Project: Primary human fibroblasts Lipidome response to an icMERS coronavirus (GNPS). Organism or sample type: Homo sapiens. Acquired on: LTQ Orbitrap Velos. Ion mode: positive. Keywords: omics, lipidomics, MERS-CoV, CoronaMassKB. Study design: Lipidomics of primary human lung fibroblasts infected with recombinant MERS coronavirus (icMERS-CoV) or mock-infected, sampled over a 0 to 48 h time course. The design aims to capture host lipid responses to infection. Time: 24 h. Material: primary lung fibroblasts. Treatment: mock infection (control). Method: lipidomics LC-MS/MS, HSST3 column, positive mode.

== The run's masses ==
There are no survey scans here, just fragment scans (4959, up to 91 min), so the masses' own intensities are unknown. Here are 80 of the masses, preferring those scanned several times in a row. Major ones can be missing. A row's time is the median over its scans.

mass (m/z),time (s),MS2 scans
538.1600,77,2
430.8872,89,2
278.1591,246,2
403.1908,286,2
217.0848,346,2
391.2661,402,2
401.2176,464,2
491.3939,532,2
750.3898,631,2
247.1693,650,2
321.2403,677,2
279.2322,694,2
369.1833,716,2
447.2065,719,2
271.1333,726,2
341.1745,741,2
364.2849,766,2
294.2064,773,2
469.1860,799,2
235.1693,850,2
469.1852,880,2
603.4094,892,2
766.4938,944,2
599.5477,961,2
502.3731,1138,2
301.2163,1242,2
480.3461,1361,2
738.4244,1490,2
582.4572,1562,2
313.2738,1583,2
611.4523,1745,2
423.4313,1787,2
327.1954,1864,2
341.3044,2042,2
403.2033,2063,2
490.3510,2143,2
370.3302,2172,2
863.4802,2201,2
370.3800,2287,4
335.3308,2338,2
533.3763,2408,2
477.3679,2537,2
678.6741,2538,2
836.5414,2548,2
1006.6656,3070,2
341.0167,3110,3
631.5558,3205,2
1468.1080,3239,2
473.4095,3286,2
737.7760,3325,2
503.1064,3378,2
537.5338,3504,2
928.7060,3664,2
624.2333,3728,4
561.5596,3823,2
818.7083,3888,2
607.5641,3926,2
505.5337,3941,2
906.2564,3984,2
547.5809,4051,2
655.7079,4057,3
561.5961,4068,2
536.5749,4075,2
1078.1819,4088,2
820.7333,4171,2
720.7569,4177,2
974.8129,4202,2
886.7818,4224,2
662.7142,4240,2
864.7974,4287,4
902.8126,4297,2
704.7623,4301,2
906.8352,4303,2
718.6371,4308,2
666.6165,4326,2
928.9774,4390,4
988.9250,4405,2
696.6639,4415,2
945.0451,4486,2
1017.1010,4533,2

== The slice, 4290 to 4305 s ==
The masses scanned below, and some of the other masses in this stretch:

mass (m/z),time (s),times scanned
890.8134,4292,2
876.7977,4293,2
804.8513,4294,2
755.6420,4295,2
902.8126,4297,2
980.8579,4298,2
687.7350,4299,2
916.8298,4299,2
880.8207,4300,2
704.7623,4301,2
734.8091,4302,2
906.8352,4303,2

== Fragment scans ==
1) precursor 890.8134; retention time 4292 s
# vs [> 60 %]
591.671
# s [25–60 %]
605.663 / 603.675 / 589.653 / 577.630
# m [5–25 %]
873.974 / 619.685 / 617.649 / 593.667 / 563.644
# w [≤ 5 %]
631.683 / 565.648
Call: Tentative composition C56H108NO6+.
Annotated peaks: m/z 605.663 C42H85O+; m/z 603.675 C43H87+; m/z 577.630 C40H81O+; m/z 563.644 C40H83+

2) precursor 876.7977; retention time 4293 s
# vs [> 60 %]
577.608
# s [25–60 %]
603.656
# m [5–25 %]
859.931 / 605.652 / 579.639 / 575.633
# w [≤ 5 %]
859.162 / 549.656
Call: The ion is C55H106NO6+. This scan alone may not settle the call.

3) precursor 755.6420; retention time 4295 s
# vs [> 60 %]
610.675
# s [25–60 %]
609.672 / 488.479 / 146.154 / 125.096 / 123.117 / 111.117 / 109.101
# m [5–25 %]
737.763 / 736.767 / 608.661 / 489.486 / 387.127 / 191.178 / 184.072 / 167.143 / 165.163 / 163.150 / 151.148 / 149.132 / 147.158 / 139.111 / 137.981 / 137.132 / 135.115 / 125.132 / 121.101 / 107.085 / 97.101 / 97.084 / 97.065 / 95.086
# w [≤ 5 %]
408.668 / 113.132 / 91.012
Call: Fragments with one fitting formula: 151.148 C11H19+, 146.154 C8H20NO+, 125.132 C9H17+, 111.117 C8H15+, 97.101 C7H13+, 95.086 C7H11+.

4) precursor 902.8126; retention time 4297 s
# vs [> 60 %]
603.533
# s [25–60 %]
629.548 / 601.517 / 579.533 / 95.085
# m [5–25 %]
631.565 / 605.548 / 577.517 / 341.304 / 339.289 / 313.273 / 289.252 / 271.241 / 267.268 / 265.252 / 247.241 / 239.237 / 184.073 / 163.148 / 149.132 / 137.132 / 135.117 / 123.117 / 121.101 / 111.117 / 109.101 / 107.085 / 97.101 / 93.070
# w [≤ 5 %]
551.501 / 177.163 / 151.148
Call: Level 3: TG 54:3 | C57H104O6 | [M+NH4]+.
Annotated peaks: m/z 631.565 C41H75O4+; m/z 629.548 C41H73O4+; m/z 605.548 C39H73O4+; m/z 603.533 C39H71O4+; m/z 601.517 C39H69O4+; m/z 579.533 C37H71O4+; m/z 577.517 C37H69O4+; m/z 551.501 C35H67O4+; m/z 341.304 C21H41O3+; m/z 339.289 C21H39O3+; m/z 313.273 C19H37O3+; m/z 289.252 C20H33O+; m/z 271.241 C20H31+; m/z 267.268 C18H35O+; m/z 265.252 C18H33O+; m/z 247.241 C18H31+; m/z 239.237 C16H31O+; m/z 177.163 C13H21+; m/z 163.148 C12H19+; m/z 151.148 C11H19+; m/z 149.132 C11H17+; m/z 137.132 C10H17+; m/z 135.117 C10H15+; m/z 123.117 C9H15+; m/z 121.101 C9H13+; m/z 111.117 C8H15+; m/z 109.101 C8H13+; m/z 107.085 C8H11+; m/z 97.101 C7H13+; m/z 95.085 C7H11+; m/z 93.070 C7H9+

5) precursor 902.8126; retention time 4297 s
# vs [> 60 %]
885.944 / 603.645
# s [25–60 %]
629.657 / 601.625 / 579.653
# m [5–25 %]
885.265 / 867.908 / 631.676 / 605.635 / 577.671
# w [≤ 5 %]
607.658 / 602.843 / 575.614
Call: Tentative composition C57H108NO6+.
Annotated peaks: m/z 631.676 C44H87O+; m/z 629.657 C44H85O+; m/z 603.645 C42H83O+; m/z 601.625 C42H81O+; m/z 575.614 C40H79O+

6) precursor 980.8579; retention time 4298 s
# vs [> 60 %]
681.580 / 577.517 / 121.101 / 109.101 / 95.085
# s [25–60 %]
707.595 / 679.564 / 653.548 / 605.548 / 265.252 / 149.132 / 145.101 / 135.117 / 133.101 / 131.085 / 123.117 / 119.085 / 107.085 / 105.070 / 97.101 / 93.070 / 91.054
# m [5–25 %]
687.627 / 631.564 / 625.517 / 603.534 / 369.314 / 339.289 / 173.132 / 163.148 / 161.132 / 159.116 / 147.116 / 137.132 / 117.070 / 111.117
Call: triacylglycerol; TG 60:6; C63H110O6; [M+NH4]+. Only the total of carbons and double bonds is known.
Annotated peaks: m/z 707.595 C47H79O4+; m/z 687.627 C45H83O4+; m/z 681.580 C45H77O4+; m/z 679.564 C45H75O4+; m/z 653.548 C43H73O4+; m/z 631.564 C41H75O4+; m/z 625.517 C41H69O4+; m/z 605.548 C39H73O4+; m/z 603.534 C39H71O4+; m/z 577.517 C37H69O4+; m/z 369.314 C26H41O+; m/z 339.289 C21H39O3+; m/z 265.252 C18H33O+; m/z 173.132 C13H17+; m/z 163.148 C12H19+; m/z 161.132 C12H17+; m/z 159.116 C12H15+; m/z 149.132 C11H17+; m/z 147.116 C11H15+; m/z 145.101 C11H13+; m/z 137.132 C10H17+; m/z 135.117 C10H15+; m/z 133.101 C10H13+; m/z 131.085 C10H11+; m/z 123.117 C9H15+; m/z 121.101 C9H13+; m/z 119.085 C9H11+; m/z 117.070 C9H9+; m/z 111.117 C8H15+; m/z 109.101 C8H13+; m/z 107.085 C8H11+; m/z 105.070 C8H9+; m/z 97.101 C7H13+; m/z 95.085 C7H11+; m/z 93.070 C7H9+; m/z 91.054 C7H7+

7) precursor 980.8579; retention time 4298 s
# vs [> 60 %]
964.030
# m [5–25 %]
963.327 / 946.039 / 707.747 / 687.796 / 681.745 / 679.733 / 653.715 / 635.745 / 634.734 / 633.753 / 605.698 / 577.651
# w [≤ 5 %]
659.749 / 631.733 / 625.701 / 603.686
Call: Tentative composition C63H114NO6+. Much of the strong signal is not assigned to this ion.

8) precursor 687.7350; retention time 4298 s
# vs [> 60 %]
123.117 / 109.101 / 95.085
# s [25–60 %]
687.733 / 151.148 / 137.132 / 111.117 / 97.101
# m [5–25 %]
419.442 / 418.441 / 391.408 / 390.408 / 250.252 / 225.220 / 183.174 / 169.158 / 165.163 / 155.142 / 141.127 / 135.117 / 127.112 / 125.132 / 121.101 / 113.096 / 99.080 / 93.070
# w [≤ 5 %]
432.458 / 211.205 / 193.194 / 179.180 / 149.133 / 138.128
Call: Fragments with one fitting formula: 135.117 C10H15+, 125.132 C9H17+, 111.117 C8H15+, 97.101 C7H13+, 93.070 C7H9+. Ranked ion formulas (unconfirmed): C48H95O+, score 0.18.

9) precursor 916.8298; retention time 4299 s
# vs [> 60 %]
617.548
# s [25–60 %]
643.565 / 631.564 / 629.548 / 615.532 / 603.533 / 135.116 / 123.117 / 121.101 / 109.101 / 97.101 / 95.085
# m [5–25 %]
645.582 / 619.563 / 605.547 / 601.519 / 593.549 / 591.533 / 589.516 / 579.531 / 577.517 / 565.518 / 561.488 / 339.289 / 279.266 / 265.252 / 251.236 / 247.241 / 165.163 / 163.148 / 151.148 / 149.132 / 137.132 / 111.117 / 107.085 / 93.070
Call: [M+NH4]+ of TG 55:3, C58H106O6 (rule-based lipid annotation).
Annotated peaks: m/z 645.582 C42H77O4+; m/z 643.565 C42H75O4+; m/z 631.564 C41H75O4+; m/z 629.548 C41H73O4+; m/z 619.563 C40H75O4+; m/z 617.548 C40H73O4+; m/z 615.532 C40H71O4+; m/z 605.547 C39H73O4+; m/z 603.533 C39H71O4+; m/z 601.519 C39H69O4+; m/z 593.549 C38H73O4+; m/z 591.533 C38H71O4+; m/z 589.516 C38H69O4+; m/z 579.531 C37H71O4+; m/z 577.517 C37H69O4+; m/z 565.518 C36H69O4+; m/z 561.488 C36H65O4+; m/z 339.289 C21H39O3+; m/z 279.266 C19H35O+; m/z 265.252 C18H33O+; m/z 251.236 C17H31O+; m/z 247.241 C18H31+; m/z 165.163 C12H21+; m/z 163.148 C12H19+; m/z 151.148 C11H19+; m/z 149.132 C11H17+; m/z 137.132 C10H17+; m/z 135.116 C10H15+; m/z 123.117 C9H15+; m/z 121.101 C9H13+; m/z 111.117 C8H15+; m/z 109.101 C8H13+; m/z 107.085 C8H11+; m/z 97.101 C7H13+; m/z 95.085 C7H11+; m/z 93.070 C7H9+

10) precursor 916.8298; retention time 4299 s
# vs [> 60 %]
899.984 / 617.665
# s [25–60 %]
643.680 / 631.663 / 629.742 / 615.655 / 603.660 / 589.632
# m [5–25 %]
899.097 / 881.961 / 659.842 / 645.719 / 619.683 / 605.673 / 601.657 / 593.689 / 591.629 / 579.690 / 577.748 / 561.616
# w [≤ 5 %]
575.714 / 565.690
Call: Tentative composition C58H110NO6+.

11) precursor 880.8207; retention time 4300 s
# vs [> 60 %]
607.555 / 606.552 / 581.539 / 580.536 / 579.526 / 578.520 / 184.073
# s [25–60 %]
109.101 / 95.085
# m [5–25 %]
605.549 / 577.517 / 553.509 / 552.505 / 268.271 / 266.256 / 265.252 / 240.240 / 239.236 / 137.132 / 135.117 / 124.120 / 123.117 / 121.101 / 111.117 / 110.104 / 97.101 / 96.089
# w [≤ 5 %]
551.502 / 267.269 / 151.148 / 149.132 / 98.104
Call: Fragments with one fitting formula: 111.117 C8H15+, 97.101 C7H13+.

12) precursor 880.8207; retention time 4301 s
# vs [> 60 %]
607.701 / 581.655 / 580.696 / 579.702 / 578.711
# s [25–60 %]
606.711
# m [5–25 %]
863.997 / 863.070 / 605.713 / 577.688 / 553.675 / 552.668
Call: Tentative composition C55H108NO6+. What was isolated is the M+2 isotope of that ion.

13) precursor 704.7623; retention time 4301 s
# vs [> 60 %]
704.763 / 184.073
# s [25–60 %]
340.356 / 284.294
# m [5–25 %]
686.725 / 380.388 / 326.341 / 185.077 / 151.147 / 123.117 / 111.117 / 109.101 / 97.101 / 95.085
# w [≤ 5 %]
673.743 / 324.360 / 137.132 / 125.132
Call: Fragments with one fitting formula: 111.117 C8H15+, 97.101 C7H13+.

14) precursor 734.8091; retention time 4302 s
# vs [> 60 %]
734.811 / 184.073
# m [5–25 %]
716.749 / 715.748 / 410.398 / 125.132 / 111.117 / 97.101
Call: Fragments with one fitting formula: 125.132 C9H17+, 111.117 C8H15+, 97.101 C7H13+.

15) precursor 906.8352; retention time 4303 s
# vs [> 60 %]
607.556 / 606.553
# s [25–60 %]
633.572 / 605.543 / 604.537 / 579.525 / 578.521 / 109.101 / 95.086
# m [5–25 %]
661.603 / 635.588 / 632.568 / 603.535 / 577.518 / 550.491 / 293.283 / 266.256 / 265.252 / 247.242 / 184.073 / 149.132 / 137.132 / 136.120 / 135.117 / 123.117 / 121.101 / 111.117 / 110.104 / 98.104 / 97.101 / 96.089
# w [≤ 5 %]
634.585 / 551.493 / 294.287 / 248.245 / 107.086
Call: Fragments with one fitting formula: 111.117 C8H15+, 97.101 C7H13+, 95.086 C7H11+.

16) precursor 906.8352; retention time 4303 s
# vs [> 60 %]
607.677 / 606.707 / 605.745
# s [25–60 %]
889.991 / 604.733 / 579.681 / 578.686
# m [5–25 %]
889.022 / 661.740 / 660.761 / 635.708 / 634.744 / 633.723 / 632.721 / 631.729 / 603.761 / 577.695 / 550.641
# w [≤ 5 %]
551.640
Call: Tentative composition C57H110NO6+. What was isolated is the M+2 isotope of that ion.

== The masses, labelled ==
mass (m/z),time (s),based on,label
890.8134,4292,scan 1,tentatively C56H108NO6+
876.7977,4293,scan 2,probably C55H106NO6+
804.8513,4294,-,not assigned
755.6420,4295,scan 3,not assigned
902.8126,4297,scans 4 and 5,"TG 54:3, C57H104O6 [M+NH4]+"
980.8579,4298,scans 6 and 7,"TG 60:6, C63H110O6 [M+NH4]+"
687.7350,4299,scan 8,not assigned
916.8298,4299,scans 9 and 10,"TG 55:3, C58H106O6 [M+NH4]+"
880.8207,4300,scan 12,perhaps an isotope peak of C55H108NO6+
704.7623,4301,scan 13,not assigned
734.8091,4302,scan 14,not assigned
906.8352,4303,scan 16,perhaps an isotope peak of C57H110NO6+